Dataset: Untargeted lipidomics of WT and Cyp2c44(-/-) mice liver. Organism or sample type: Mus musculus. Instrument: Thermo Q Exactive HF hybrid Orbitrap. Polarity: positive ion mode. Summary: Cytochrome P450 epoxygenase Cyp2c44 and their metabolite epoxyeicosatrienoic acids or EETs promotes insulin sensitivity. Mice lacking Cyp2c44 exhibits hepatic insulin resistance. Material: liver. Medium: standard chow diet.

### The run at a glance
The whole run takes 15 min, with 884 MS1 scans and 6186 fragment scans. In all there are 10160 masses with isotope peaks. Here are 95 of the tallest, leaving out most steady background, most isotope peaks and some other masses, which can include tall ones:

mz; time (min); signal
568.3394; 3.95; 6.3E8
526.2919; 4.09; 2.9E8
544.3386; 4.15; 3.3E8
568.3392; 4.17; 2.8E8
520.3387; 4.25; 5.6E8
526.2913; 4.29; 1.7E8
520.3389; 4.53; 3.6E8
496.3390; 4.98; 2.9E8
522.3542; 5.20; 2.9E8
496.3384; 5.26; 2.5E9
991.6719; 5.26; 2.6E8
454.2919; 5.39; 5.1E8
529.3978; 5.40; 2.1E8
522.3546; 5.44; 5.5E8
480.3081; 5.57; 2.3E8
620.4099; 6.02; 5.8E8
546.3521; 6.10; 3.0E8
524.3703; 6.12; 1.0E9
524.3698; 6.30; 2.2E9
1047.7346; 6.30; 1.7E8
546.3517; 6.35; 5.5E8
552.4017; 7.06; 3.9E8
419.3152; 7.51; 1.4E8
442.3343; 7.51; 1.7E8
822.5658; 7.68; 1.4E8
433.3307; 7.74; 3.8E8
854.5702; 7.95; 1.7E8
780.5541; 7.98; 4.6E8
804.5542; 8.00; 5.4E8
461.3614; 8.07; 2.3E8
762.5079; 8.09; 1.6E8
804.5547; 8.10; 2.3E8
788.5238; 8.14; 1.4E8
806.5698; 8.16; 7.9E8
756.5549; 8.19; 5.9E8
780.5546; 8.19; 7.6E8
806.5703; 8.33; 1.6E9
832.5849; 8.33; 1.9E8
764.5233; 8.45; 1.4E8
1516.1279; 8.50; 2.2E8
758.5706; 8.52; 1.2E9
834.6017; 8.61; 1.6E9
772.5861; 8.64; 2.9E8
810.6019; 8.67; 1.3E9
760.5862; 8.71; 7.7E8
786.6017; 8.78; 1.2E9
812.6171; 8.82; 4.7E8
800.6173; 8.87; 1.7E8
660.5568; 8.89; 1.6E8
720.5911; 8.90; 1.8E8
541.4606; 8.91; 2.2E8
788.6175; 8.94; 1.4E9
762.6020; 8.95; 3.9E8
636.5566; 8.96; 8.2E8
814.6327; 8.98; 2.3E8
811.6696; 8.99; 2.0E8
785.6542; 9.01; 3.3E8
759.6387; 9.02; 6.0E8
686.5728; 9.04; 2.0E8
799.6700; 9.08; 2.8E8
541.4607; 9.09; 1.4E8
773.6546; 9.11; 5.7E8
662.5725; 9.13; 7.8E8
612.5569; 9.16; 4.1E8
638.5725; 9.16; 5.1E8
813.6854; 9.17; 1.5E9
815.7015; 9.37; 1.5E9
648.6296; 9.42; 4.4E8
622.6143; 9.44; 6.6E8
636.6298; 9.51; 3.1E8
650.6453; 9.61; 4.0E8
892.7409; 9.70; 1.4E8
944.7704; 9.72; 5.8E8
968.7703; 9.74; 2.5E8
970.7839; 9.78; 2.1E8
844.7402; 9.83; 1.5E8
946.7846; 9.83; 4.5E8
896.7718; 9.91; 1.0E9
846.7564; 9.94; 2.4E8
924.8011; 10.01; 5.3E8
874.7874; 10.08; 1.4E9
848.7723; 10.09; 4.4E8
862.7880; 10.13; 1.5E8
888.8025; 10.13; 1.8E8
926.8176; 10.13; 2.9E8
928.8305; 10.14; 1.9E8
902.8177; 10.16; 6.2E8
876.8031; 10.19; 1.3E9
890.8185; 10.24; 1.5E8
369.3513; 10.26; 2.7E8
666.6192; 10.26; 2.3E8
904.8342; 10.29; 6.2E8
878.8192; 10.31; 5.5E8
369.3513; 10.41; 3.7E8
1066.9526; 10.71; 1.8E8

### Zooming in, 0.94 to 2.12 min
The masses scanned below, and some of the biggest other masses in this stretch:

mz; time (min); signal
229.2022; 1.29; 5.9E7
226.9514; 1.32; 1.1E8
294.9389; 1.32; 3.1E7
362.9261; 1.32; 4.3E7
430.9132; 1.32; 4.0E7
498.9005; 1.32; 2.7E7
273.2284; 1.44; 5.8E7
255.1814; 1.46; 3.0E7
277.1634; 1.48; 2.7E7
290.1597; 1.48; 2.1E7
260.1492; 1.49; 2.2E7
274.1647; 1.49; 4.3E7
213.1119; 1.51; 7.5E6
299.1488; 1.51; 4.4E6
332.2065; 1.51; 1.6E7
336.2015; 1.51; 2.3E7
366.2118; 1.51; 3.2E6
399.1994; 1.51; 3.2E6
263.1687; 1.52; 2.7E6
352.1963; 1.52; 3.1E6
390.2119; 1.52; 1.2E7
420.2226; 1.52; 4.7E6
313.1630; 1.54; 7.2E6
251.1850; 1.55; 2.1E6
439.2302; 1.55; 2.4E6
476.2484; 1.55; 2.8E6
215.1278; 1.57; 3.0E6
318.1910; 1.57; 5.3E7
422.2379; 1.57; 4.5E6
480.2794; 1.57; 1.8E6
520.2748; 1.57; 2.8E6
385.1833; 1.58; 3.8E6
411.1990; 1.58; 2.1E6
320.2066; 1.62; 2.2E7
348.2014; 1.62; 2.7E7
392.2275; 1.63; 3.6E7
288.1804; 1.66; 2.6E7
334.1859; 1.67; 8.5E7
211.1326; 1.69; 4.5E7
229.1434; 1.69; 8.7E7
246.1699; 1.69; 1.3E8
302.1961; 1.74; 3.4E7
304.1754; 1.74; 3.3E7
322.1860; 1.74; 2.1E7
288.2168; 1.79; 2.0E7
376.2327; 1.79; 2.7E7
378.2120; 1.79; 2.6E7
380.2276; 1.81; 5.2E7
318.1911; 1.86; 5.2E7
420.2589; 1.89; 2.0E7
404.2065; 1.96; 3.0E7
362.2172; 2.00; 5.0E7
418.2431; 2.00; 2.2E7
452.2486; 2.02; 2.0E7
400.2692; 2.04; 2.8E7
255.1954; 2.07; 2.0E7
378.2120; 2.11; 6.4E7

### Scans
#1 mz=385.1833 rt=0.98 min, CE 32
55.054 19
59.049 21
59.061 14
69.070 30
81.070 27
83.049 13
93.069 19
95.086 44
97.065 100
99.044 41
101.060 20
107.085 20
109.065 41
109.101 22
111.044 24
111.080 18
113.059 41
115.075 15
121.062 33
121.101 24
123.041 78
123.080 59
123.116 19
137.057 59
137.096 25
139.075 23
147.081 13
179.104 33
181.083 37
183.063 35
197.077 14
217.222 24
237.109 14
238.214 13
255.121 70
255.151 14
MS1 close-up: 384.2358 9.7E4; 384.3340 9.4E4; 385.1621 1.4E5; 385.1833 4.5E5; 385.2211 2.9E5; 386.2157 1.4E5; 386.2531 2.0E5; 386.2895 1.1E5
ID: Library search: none. Formula candidates: C17H30NaO8+ 0.19. By mass alone: 137.096 C9H13O+, 109.101 C8H13+, 107.085 C8H11+, 101.060 C5H9O2+, 95.086 C7H11+, 93.069 C7H9+, 81.070 C6H9+, 69.070 C5H9+, 59.061 C2H7N2+, 59.049 C3H7O+, 55.054 C4H7+. The spectrum may be mixed.

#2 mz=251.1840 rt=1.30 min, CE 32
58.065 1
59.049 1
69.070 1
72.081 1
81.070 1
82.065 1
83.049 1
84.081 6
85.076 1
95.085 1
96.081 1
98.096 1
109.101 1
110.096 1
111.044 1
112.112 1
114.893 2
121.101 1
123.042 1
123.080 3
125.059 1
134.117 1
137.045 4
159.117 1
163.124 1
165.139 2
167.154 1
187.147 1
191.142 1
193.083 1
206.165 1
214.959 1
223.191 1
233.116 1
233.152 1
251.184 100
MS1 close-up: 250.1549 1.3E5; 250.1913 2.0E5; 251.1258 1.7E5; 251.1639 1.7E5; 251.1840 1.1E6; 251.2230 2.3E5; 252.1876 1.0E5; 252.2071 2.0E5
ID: Likely formula C11H24N4O ([M+Na]+, ion C11H24N4NaO+). This ion alone may not settle the call.
Annotated peaks:
  m/z 251.184 C11H24N4NaO+ (precursor)
  m/z 167.154 C10H19N2+ loss of CH5N2NaO
  m/z 165.139 C10H17N2+
  m/z 163.124 C10H15N2+
  m/z 112.112 C7H14N+
  m/z 110.096 C7H12N+
  m/z 109.101 C8H13+
  m/z 98.096 C6H12N+
  m/z 96.081 C6H10N+
  m/z 95.085 C7H11+
  m/z 85.076 C4H9N2+
  m/z 84.081 C5H10N+
  m/z 83.049 C5H7O+
  m/z 82.065 C5H8N+
  m/z 81.070 C6H9+
  m/z 72.081 C4H10N+
  m/z 69.070 C5H9+
  m/z 59.049 C3H7O+
  m/z 58.065 C3H8N+

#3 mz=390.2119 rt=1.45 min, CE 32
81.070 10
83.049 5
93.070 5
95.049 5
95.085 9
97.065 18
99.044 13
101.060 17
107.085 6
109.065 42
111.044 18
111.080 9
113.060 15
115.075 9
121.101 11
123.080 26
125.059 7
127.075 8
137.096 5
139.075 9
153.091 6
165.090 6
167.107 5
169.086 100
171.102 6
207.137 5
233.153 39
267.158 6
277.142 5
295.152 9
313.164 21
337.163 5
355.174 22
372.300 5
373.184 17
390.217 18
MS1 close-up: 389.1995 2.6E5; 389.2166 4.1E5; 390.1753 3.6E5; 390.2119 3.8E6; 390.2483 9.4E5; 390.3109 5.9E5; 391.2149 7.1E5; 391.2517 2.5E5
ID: Likely formula C18H28O8 ([M+NH4]+, ion C18H32NO8+).
Annotated peaks:
  m/z 373.184 C18H29O8+ loss of NH3
  m/z 355.174 C18H27O7+ loss of H2O + NH3
  m/z 337.163 C18H25O6+ loss of 2 H2O + NH3
  m/z 313.164 C16H25O6+ loss of C2H7NO2
  m/z 295.152 C16H23O5+
  m/z 277.142 C16H21O4+
  m/z 267.158 C15H23O4+
  m/z 233.153 C15H21O2+
  m/z 207.137 C13H19O2+
  m/z 171.102 C9H15O3+
  m/z 169.086 C9H13O3+
  m/z 167.107 C10H15O2+
  m/z 165.090 C10H13O2+
  m/z 153.091 C9H13O2+
  m/z 139.075 C8H11O2+
  m/z 137.096 C9H13O+
  m/z 127.075 C7H11O2+
  m/z 125.059 C7H9O2+
  m/z 115.075 C6H11O2+
  m/z 113.060 C6H9O2+
  m/z 111.080 C7H11O+
  m/z 111.044 C6H7O2+
  m/z 109.065 C7H9O+
  m/z 107.085 C8H11+
  m/z 101.060 C5H9O2+
  m/z 99.044 C5H7O2+
  m/z 97.065 C6H9O+
  m/z 95.085 C7H11+
  m/z 95.049 C6H7O+
  m/z 93.070 C7H9+
  m/z 83.049 C5H7O+
  m/z 81.070 C6H9+

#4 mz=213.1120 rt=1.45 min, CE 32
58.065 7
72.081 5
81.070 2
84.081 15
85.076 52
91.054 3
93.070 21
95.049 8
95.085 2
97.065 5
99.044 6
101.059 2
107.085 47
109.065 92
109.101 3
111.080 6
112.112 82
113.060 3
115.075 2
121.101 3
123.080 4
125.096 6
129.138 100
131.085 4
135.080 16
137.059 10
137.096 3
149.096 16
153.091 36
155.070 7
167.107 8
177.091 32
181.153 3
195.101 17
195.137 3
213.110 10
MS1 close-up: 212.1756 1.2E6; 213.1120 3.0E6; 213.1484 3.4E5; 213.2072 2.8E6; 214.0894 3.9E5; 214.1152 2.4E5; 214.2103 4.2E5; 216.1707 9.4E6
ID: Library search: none. No formula scored well. Mass differences fit 2 H2O to 177.091, C2H4O2 to 153.091. By mass alone: 107.085 C8H11+, 97.065 C6H9O+, 93.070 C7H9+, 85.076 C4H9N2+, 84.081 C5H10N+, 72.081 C4H10N+, 58.065 C3H8N+. The spectrum may be mixed.

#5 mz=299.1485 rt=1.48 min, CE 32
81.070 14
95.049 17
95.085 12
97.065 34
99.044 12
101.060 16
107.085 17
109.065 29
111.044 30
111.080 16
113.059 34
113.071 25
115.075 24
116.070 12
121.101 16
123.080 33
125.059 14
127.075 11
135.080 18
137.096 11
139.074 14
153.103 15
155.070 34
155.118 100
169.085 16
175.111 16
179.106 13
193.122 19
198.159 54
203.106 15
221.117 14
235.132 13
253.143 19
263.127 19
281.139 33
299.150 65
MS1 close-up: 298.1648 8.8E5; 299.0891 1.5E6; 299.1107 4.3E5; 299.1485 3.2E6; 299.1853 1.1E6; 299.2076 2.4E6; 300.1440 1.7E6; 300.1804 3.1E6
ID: Tentative composition C15H23O6+. The spectrum may be mixed.
Annotated peaks:
  m/z 299.150 C15H23O6+ (precursor)
  m/z 281.139 C15H21O5+ loss of H2O
  m/z 263.127 C15H19O4+ loss of 2 H2O
  m/z 253.143 C14H21O4+ loss of CH2O2
  m/z 235.132 C14H19O3+ loss of CH2O2 + H2O
  m/z 221.117 C13H17O3+ loss of C2H6O3
  m/z 203.106 C13H15O2+
  m/z 193.122 C12H17O2+
  m/z 179.106 C11H15O2+
  m/z 175.111 C12H15O+
  m/z 169.085 C9H13O3+
  m/z 155.070 C8H11O3+
  m/z 139.074 C8H11O2+
  m/z 137.096 C9H13O+
  m/z 135.080 C9H11O+
  m/z 127.075 C7H11O2+
  m/z 125.059 C7H9O2+
  m/z 115.075 C6H11O2+
  m/z 113.059 C6H9O2+
  m/z 111.080 C7H11O+
  m/z 111.044 C6H7O2+
  m/z 109.065 C7H9O+
  m/z 107.085 C8H11+
  m/z 101.060 C5H9O2+
  m/z 99.044 C5H7O2+
  m/z 97.065 C6H9O+
  m/z 95.085 C7H11+
  m/z 95.049 C6H7O+
  m/z 81.070 C6H9+

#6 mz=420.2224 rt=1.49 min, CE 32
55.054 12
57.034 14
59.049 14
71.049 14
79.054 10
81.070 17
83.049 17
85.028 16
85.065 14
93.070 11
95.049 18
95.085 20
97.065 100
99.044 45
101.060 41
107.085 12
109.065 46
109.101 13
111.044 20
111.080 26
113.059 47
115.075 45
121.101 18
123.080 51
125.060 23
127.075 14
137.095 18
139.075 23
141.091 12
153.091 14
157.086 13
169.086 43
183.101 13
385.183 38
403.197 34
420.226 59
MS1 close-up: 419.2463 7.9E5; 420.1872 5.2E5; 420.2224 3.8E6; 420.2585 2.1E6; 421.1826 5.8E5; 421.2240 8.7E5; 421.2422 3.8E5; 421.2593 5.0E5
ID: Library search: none. Formula candidates: C19H34NO9+ 0.88. Top candidate: [M+NH4]+ of C19H30O9. Assuming C19H34NO9+: fragments: 403.197 C19H31O9+, 385.183 C19H29O8+, 183.101 C10H15O3+, 169.086 C9H13O3+, 157.086 C8H13O3+, 153.091 C9H13O2+, 141.091 C8H13O2+, 139.075 C8H11O2+, 137.095 C9H13O+, 127.075 C7H11O2+, 125.060 C7H9O2+, 115.075 C6H11O2+, 113.059 C6H9O2+, 111.080 C7H11O+, 111.044 C6H7O2+, 109.101 C8H13+, 109.065 C7H9O+, 107.085 C8H11+, 101.060 C5H9O2+, 99.044 C5H7O2+, 97.065 C6H9O+, 95.085 C7H11+, 95.049 C6H7O+, 93.070 C7H9+, 85.065 C5H9O+, 85.028 C4H5O2+, 83.049 C5H7O+, 81.070 C6H9+, 79.054 C6H7+, 71.049 C4H7O+, 59.049 C3H7O+, 57.034 C3H5O+, 55.054 C4H7+. Mass differences fit NH3 to 403.197, H2O + NH3 to 385.183.

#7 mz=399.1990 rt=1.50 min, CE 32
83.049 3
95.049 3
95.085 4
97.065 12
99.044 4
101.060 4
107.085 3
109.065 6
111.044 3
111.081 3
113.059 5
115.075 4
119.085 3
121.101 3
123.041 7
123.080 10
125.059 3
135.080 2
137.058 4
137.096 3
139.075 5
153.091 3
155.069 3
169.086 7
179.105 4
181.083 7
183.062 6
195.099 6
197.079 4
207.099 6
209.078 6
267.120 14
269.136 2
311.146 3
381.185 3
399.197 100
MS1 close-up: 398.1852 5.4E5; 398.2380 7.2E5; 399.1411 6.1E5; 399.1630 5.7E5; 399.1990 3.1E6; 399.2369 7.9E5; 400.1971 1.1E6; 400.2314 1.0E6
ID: Likely formula C18H32O8 ([M+Na]+, ion C18H32NaO8+).
Annotated peaks:
  m/z 399.197 C18H32NaO8+ (precursor)
  m/z 311.146 C14H24NaO6+ loss of C4H8O2
  m/z 269.136 C12H22NaO5+
  m/z 267.120 C12H20NaO5+
  m/z 209.078 C9H14NaO4+
  m/z 207.099 C10H16NaO3+
  m/z 197.079 C8H14NaO4+
  m/z 195.099 C9H16NaO3+
  m/z 183.062 C7H12NaO4+
  m/z 181.083 C8H14NaO3+
  m/z 179.105 C9H16NaO2+
  m/z 169.086 C9H13O3+
  m/z 155.069 C8H11O3+
  m/z 153.091 C9H13O2+
  m/z 139.075 C8H11O2+
  m/z 137.096 C9H13O+
  m/z 137.058 C6H10NaO2+
  m/z 135.080 C9H11O+
  m/z 125.059 C7H9O2+
  m/z 123.041 C5H8NaO2+
  m/z 119.085 C9H11+
  m/z 115.075 C6H11O2+
  m/z 113.059 C6H9O2+
  m/z 111.081 C7H11O+
  m/z 111.044 C6H7O2+
  m/z 109.065 C7H9O+
  m/z 107.085 C8H11+
  m/z 101.060 C5H9O2+
  m/z 99.044 C5H7O2+
  m/z 97.065 C6H9O+
  m/z 95.085 C7H11+
  m/z 95.049 C6H7O+
  m/z 83.049 C5H7O+

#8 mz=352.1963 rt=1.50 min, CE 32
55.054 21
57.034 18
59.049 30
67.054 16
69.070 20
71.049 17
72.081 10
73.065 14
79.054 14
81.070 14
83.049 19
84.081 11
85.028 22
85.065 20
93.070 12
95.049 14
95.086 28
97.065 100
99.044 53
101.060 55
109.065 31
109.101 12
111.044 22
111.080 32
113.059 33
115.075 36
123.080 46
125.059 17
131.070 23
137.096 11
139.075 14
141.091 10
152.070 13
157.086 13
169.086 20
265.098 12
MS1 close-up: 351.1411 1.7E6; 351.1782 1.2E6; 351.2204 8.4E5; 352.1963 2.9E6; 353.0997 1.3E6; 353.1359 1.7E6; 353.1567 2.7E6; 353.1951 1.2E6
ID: Likely formula C15H26O8 ([M+NH4]+, ion C15H30NO8+).
Annotated peaks:
  m/z 169.086 C9H13O3+
  m/z 157.086 C8H13O3+
  m/z 152.070 C8H10NO2+
  m/z 141.091 C8H13O2+
  m/z 139.075 C8H11O2+
  m/z 137.096 C9H13O+
  m/z 131.070 C6H11O3+
  m/z 125.059 C7H9O2+
  m/z 115.075 C6H11O2+
  m/z 113.059 C6H9O2+
  m/z 111.080 C7H11O+
  m/z 111.044 C6H7O2+
  m/z 109.101 C8H13+
  m/z 109.065 C7H9O+
  m/z 101.060 C5H9O2+
  m/z 99.044 C5H7O2+
  m/z 97.065 C6H9O+
  m/z 95.086 C7H11+
  m/z 95.049 C6H7O+
  m/z 93.070 C7H9+
  m/z 85.065 C5H9O+
  m/z 85.028 C4H5O2+
  m/z 83.049 C5H7O+
  m/z 81.070 C6H9+
  m/z 79.054 C6H7+
  m/z 73.065 C4H9O+
  m/z 71.049 C4H7O+
  m/z 69.070 C5H9+
  m/z 67.054 C5H7+
  m/z 59.049 C3H7O+
  m/z 57.034 C3H5O+
  m/z 55.054 C4H7+

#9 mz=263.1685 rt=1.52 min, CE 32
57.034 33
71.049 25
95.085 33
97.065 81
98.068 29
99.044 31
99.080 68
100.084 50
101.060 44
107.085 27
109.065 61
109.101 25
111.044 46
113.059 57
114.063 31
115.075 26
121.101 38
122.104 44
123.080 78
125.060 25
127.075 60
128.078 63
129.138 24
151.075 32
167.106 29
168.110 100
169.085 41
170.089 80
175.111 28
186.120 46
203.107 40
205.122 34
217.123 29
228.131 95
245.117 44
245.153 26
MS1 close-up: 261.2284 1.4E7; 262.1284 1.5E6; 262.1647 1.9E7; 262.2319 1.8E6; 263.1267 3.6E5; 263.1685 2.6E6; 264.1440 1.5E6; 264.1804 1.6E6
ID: Composition C12H24NO5+; not identified further. What was isolated is the M+1 isotope of that ion.

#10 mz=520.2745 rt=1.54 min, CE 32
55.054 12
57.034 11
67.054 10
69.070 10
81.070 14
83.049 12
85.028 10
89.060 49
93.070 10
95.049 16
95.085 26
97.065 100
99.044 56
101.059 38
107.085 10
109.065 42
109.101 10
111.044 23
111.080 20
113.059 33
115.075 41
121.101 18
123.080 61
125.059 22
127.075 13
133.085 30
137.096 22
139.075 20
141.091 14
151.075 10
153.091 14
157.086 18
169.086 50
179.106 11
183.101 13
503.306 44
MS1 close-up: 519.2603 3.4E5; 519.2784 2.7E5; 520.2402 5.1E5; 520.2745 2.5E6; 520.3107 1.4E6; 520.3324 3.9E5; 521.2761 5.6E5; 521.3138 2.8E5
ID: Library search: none. Formula candidates: C24H42NO11+ 0.43. By mass alone: 109.101 C8H13+, 107.085 C8H11+, 95.085 C7H11+, 93.070 C7H9+, 89.060 C4H9O2+, 85.028 C4H5O2+, 81.070 C6H9+, 69.070 C5H9+, 67.054 C5H7+, 57.034 C3H5O+, 55.054 C4H7+.

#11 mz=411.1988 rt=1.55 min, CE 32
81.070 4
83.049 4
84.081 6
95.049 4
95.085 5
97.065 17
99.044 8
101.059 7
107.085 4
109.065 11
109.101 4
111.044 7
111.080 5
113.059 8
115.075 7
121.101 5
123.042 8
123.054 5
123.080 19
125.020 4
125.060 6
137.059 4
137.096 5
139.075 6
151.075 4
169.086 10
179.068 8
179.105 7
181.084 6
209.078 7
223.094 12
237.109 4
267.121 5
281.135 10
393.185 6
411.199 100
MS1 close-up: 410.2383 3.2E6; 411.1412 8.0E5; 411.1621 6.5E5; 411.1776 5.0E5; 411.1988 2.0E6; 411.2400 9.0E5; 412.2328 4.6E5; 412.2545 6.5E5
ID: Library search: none. No formula scored well. By mass alone: 109.101 C8H13+, 107.085 C8H11+, 95.085 C7H11+, 84.081 C5H10N+, 81.070 C6H9+. The spectrum may be mixed.

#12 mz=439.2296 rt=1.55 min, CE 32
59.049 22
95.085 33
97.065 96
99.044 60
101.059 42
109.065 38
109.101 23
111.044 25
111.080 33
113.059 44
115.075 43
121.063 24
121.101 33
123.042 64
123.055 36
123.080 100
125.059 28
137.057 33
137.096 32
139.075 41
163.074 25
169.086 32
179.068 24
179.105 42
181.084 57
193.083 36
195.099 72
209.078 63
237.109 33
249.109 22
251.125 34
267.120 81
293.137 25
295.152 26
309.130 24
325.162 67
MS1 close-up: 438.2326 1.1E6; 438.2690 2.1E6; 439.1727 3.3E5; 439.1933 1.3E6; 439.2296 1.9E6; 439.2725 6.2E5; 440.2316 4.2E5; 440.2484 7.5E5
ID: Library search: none. Formula candidates: C21H36NaO8+ 0.21. By mass alone: 109.101 C8H13+, 95.085 C7H11+, 59.049 C3H7O+. The spectrum may be mixed.

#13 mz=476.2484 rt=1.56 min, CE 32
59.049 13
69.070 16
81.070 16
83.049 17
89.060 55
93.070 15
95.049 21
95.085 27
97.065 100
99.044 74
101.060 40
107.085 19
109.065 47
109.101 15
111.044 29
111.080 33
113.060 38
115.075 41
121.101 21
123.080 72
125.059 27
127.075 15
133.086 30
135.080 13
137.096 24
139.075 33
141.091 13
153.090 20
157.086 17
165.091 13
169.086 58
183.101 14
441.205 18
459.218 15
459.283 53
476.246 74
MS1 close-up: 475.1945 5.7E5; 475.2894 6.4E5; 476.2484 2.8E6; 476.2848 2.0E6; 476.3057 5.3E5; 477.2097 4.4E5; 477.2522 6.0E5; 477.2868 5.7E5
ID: Tentative composition C22H38NO10+. A better scan would help confirm this.
Annotated peaks:
  m/z 476.246 C22H38NO10+ (precursor)
  m/z 183.101 C10H15O3+
  m/z 169.086 C9H13O3+
  m/z 165.091 C10H13O2+
  m/z 157.086 C8H13O3+
  m/z 153.090 C9H13O2+
  m/z 141.091 C8H13O2+
  m/z 139.075 C8H11O2+
  m/z 137.096 C9H13O+
  m/z 135.080 C9H11O+
  m/z 133.086 C6H13O3+
  m/z 127.075 C7H11O2+
  m/z 125.059 C7H9O2+
  m/z 115.075 C6H11O2+
  m/z 113.060 C6H9O2+
  m/z 111.080 C7H11O+
  m/z 111.044 C6H7O2+
  m/z 109.101 C8H13+
  m/z 109.065 C7H9O+
  m/z 107.085 C8H11+
  m/z 101.060 C5H9O2+
  m/z 99.044 C5H7O2+
  m/z 97.065 C6H9O+
  m/z 95.085 C7H11+
  m/z 95.049 C6H7O+
  m/z 93.070 C7H9+
  m/z 89.060 C4H9O2+
  m/z 83.049 C5H7O+
  m/z 81.070 C6H9+
  m/z 69.070 C5H9+
  m/z 59.049 C3H7O+

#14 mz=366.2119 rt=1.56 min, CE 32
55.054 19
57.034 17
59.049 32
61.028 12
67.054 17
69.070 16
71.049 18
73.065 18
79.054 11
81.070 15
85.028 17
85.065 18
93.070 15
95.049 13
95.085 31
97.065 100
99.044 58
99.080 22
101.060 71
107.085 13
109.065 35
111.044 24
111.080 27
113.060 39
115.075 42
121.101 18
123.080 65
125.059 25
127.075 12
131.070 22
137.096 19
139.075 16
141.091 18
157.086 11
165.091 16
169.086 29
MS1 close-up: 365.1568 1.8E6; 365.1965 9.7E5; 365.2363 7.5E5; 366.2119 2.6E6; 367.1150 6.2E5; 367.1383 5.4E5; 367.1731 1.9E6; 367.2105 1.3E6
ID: Likely formula C16H28O8 ([M+NH4]+, ion C16H32NO8+).
Annotated peaks:
  m/z 169.086 C9H13O3+
  m/z 165.091 C10H13O2+
  m/z 157.086 C8H13O3+
  m/z 141.091 C8H13O2+
  m/z 139.075 C8H11O2+
  m/z 137.096 C9H13O+
  m/z 131.070 C6H11O3+
  m/z 127.075 C7H11O2+
  m/z 125.059 C7H9O2+
  m/z 115.075 C6H11O2+
  m/z 113.060 C6H9O2+
  m/z 111.080 C7H11O+
  m/z 111.044 C6H7O2+
  m/z 109.065 C7H9O+
  m/z 107.085 C8H11+
  m/z 101.060 C5H9O2+
  m/z 99.080 C6H11O+
  m/z 99.044 C5H7O2+
  m/z 97.065 C6H9O+
  m/z 95.085 C7H11+
  m/z 95.049 C6H7O+
  m/z 93.070 C7H9+
  m/z 85.065 C5H9O+
  m/z 85.028 C4H5O2+
  m/z 81.070 C6H9+
  m/z 79.054 C6H7+
  m/z 73.065 C4H9O+
  m/z 71.049 C4H7O+
  m/z 69.070 C5H9+
  m/z 67.054 C5H7+
  m/z 61.028 C2H5O2+
  m/z 59.049 C3H7O+
  m/z 57.034 C3H5O+
  m/z 55.054 C4H7+

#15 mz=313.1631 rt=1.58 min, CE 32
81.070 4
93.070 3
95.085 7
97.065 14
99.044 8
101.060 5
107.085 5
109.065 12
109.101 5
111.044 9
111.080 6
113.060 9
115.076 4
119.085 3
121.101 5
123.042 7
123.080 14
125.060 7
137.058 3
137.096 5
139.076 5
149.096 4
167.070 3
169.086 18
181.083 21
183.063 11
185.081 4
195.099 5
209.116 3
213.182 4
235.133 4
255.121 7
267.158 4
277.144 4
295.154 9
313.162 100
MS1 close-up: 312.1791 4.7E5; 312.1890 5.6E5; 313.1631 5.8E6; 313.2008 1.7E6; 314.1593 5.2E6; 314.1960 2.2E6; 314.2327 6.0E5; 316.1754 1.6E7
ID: Tentative composition C14H26NaO6+.
Annotated peaks:
  m/z 313.162 C14H26NaO6+ (precursor)
  m/z 235.133 C14H19O3+
  m/z 209.116 C12H17O3+
  m/z 195.099 C9H16NaO3+
  m/z 185.081 C9H13O4+
  m/z 183.063 C7H12NaO4+
  m/z 181.083 C8H14NaO3+
  m/z 169.086 C9H13O3+
  m/z 167.070 C9H11O3+
  m/z 149.096 C10H13O+
  m/z 139.076 C8H11O2+
  m/z 137.096 C9H13O+
  m/z 125.060 C7H9O2+
  m/z 123.042 C5H8NaO2+
  m/z 119.085 C9H11+
  m/z 115.076 C6H11O2+
  m/z 113.060 C6H9O2+
  m/z 111.080 C7H11O+
  m/z 111.044 C6H7O2+
  m/z 109.101 C8H13+
  m/z 109.065 C7H9O+
  m/z 107.085 C8H11+
  m/z 101.060 C5H9O2+
  m/z 99.044 C5H7O2+
  m/z 97.065 C6H9O+
  m/z 95.085 C7H11+
  m/z 93.070 C7H9+
  m/z 81.070 C6H9+

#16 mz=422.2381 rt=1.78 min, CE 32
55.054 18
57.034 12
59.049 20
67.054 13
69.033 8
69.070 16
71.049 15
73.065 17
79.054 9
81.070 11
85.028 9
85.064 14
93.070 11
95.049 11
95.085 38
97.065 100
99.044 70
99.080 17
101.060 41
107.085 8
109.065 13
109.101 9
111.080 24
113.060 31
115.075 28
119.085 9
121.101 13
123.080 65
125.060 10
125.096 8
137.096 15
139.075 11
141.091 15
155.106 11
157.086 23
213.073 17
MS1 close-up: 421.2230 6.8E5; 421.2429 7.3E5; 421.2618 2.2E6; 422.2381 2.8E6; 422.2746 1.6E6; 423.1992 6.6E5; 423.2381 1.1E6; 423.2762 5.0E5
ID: Likely formula C19H32O9 ([M+NH4]+, ion C19H36NO9+).
Annotated peaks:
  m/z 157.086 C8H13O3+
  m/z 155.106 C9H15O2+
  m/z 141.091 C8H13O2+
  m/z 139.075 C8H11O2+
  m/z 137.096 C9H13O+
  m/z 125.096 C8H13O+
  m/z 125.060 C7H9O2+
  m/z 119.085 C9H11+
  m/z 115.075 C6H11O2+
  m/z 113.060 C6H9O2+
  m/z 111.080 C7H11O+
  m/z 109.101 C8H13+
  m/z 109.065 C7H9O+
  m/z 107.085 C8H11+
  m/z 101.060 C5H9O2+
  m/z 99.080 C6H11O+
  m/z 99.044 C5H7O2+
  m/z 97.065 C6H9O+
  m/z 95.085 C7H11+
  m/z 95.049 C6H7O+
  m/z 93.070 C7H9+
  m/z 85.064 C5H9O+
  m/z 85.028 C4H5O2+
  m/z 81.070 C6H9+
  m/z 79.054 C6H7+
  m/z 73.065 C4H9O+
  m/z 71.049 C4H7O+
  m/z 69.070 C5H9+
  m/z 69.033 C4H5O+
  m/z 67.054 C5H7+
  m/z 59.049 C3H7O+
  m/z 57.034 C3H5O+
  m/z 55.054 C4H7+

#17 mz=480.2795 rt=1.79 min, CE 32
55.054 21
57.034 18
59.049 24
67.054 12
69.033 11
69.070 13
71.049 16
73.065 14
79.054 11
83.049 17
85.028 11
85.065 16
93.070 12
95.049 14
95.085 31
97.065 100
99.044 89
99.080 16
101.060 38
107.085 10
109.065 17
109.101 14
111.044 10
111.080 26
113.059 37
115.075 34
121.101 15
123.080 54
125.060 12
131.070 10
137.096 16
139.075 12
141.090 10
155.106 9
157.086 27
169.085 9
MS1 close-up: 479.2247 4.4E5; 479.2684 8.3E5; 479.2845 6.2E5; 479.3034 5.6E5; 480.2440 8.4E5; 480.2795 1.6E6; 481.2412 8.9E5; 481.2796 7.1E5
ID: Tentative composition C22H42NO10+.
Chance of each structure for C22H38O10 [M+NH4]+:
  CC1(C)OCC(C2OC(C)(C)OC2C(O)C(O)C2OC(C)(C)OC2C2COC(C)(C)O2)O1 (11%)
  none of these (89%)
Annotated peaks:
  m/z 169.085 C9H13O3+
  m/z 157.086 C8H13O3+
  m/z 155.106 C9H15O2+
  m/z 141.090 C8H13O2+
  m/z 139.075 C8H11O2+
  m/z 137.096 C9H13O+
  m/z 131.070 C6H11O3+
  m/z 125.060 C7H9O2+
  m/z 115.075 C6H11O2+
  m/z 113.059 C6H9O2+
  m/z 111.080 C7H11O+
  m/z 111.044 C6H7O2+
  m/z 109.101 C8H13+
  m/z 109.065 C7H9O+
  m/z 107.085 C8H11+
  m/z 101.060 C5H9O2+
  m/z 99.080 C6H11O+
  m/z 99.044 C5H7O2+
  m/z 97.065 C6H9O+
  m/z 95.085 C7H11+
  m/z 95.049 C6H7O+
  m/z 93.070 C7H9+
  m/z 85.065 C5H9O+
  m/z 85.028 C4H5O2+
  m/z 83.049 C5H7O+
  m/z 79.054 C6H7+
  m/z 73.065 C4H9O+
  m/z 71.049 C4H7O+
  m/z 69.070 C5H9+
  m/z 69.033 C4H5O+
  m/z 67.054 C5H7+
  m/z 59.049 C3H7O+
  m/z 57.034 C3H5O+
  m/z 55.054 C4H7+

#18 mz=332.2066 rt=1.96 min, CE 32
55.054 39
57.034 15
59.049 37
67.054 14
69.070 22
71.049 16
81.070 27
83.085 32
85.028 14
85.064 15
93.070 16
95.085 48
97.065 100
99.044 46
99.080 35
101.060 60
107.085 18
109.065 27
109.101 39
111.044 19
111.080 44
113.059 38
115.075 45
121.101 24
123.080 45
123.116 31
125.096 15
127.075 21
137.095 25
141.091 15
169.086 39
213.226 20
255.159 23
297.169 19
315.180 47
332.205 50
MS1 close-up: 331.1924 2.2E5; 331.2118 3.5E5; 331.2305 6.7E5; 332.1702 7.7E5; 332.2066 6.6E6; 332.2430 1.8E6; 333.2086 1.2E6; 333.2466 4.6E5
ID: Composition C16H30NO6+; not identified further.
Annotated peaks:
  m/z 332.205 C16H30NO6+ (precursor)
  m/z 315.180 C16H27O6+ loss of NH3
  m/z 297.169 C16H25O5+ loss of H2O + NH3
  m/z 255.159 C14H23O4+ loss of C2H7NO2
  m/z 169.086 C9H13O3+
  m/z 141.091 C8H13O2+
  m/z 137.095 C9H13O+
  m/z 127.075 C7H11O2+
  m/z 125.096 C8H13O+
  m/z 115.075 C6H11O2+
  m/z 113.059 C6H9O2+
  m/z 111.080 C7H11O+
  m/z 111.044 C6H7O2+
  m/z 109.101 C8H13+
  m/z 109.065 C7H9O+
  m/z 107.085 C8H11+
  m/z 101.060 C5H9O2+
  m/z 99.080 C6H11O+
  m/z 99.044 C5H7O2+
  m/z 97.065 C6H9O+
  m/z 95.085 C7H11+
  m/z 93.070 C7H9+
  m/z 85.064 C5H9O+
  m/z 85.028 C4H5O2+
  m/z 83.085 C6H11+
  m/z 81.070 C6H9+
  m/z 71.049 C4H7O+
  m/z 69.070 C5H9+
  m/z 67.054 C5H7+
  m/z 59.049 C3H7O+
  m/z 57.034 C3H5O+
  m/z 55.054 C4H7+

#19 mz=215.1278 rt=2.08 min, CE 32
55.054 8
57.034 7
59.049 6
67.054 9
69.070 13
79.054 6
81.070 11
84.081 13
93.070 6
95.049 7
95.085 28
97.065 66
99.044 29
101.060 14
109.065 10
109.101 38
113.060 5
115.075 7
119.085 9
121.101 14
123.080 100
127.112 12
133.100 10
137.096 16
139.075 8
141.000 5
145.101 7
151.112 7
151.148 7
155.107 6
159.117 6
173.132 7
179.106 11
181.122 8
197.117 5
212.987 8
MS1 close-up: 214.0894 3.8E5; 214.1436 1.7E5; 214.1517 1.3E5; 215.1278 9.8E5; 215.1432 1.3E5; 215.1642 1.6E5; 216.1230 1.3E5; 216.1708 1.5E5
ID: C11H19O4+ fits the precursor's mass; [M+H]+ of C11H18O4. Structure not assigned.
Annotated peaks:
  m/z 197.117 C11H17O3+ loss of H2O
  m/z 179.106 C11H15O2+ loss of 2 H2O
  m/z 155.107 C9H15O2+ loss of C2H4O2
  m/z 151.112 C10H15O+ loss of CH2O2 + H2O
  m/z 139.075 C8H11O2+ loss of C3H8O2
  m/z 137.096 C9H13O+ loss of C2H6O3
  m/z 133.100 C10H13+
  m/z 127.112 C8H15O+ loss of C3H4O3
  m/z 119.085 C9H11+
  m/z 115.075 C6H11O2+
  m/z 113.060 C6H9O2+
  m/z 109.101 C8H13+
  m/z 109.065 C7H9O+
  m/z 101.060 C5H9O2+
  m/z 99.044 C5H7O2+
  m/z 97.065 C6H9O+
  m/z 95.085 C7H11+
  m/z 95.049 C6H7O+
  m/z 93.070 C7H9+
  m/z 81.070 C6H9+
  m/z 79.054 C6H7+
  m/z 69.070 C5H9+
  m/z 67.054 C5H7+
  m/z 59.049 C3H7O+
  m/z 57.034 C3H5O+
  m/z 55.054 C4H7+

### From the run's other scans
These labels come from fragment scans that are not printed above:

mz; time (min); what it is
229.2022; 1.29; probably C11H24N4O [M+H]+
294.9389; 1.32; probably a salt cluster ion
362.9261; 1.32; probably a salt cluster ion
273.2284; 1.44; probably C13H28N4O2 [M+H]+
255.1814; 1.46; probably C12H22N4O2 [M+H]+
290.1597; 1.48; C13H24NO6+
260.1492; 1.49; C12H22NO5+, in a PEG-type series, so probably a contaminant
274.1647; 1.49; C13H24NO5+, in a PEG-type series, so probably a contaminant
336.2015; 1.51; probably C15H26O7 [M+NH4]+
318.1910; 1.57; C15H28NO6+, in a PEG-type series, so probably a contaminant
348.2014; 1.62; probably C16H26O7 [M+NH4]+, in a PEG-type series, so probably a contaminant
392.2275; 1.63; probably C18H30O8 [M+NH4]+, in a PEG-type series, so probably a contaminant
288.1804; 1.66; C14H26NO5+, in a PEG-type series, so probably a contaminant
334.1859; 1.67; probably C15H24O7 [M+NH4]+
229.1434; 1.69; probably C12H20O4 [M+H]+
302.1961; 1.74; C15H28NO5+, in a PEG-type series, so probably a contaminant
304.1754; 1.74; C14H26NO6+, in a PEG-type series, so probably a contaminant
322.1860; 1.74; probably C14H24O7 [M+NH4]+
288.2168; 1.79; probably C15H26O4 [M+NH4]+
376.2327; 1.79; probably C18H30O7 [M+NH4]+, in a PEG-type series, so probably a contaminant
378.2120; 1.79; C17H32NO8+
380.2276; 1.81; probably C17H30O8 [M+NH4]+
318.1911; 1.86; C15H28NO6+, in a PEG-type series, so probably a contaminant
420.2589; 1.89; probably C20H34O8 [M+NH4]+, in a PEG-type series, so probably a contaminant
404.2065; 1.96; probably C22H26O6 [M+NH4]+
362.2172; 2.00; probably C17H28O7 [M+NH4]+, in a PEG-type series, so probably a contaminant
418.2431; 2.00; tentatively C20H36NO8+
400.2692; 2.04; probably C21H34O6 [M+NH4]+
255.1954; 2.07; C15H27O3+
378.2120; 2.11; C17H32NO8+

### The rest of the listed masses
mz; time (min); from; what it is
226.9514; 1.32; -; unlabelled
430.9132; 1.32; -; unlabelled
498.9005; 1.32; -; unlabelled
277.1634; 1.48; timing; probably [M+Na]+ of the molecule that gives 255.1814 (C12H22N4O2)
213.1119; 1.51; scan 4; unlabelled
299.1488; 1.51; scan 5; tentatively C15H23O6+ (the spectrum may be mixed)
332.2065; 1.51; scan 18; C16H30NO6+, in a PEG-type series, so probably a contaminant
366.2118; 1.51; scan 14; probably C16H28O8 [M+NH4]+
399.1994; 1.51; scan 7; probably C18H32O8 [M+Na]+
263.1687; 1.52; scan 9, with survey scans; probably an isotope peak of 262.1648
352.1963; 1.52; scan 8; probably C15H26O8 [M+NH4]+
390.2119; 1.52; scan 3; probably C18H28O8 [M+NH4]+
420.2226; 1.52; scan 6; unlabelled
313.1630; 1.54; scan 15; tentatively C14H26NaO6+
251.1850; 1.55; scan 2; probably C11H24N4O [M+Na]+
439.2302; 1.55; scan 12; unlabelled
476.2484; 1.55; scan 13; tentatively C22H38NO10+
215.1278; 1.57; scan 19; probably C11H18O4 [M+H]+
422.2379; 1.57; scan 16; probably C19H32O9 [M+NH4]+
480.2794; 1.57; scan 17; tentatively C22H42NO10+
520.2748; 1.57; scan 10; unlabelled
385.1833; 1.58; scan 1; unlabelled
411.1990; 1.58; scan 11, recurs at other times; unlabelled (perhaps background, or a peak's tail)
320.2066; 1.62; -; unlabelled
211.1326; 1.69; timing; probably [M+H-H2O]+ of the molecule that gives 229.1434 (C12H20O4)
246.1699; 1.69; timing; probably [M+NH4]+ of the molecule that gives 229.1434 (C12H20O4)
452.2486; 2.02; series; likely a PEG-type polymer or detergent, one of a series with steps of C2H4O

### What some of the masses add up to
- At 1.46 min, 2 masses probably come from one molecule, C12H22N4O2: 255.1814 [M+H]+ and 277.1634 [M+Na]+.
- At 1.69 min, 3 masses probably come from one molecule, C12H20O4: 229.1434 [M+H]+, 246.1699 [M+NH4]+ and 211.1326 [M+H-H2O]+.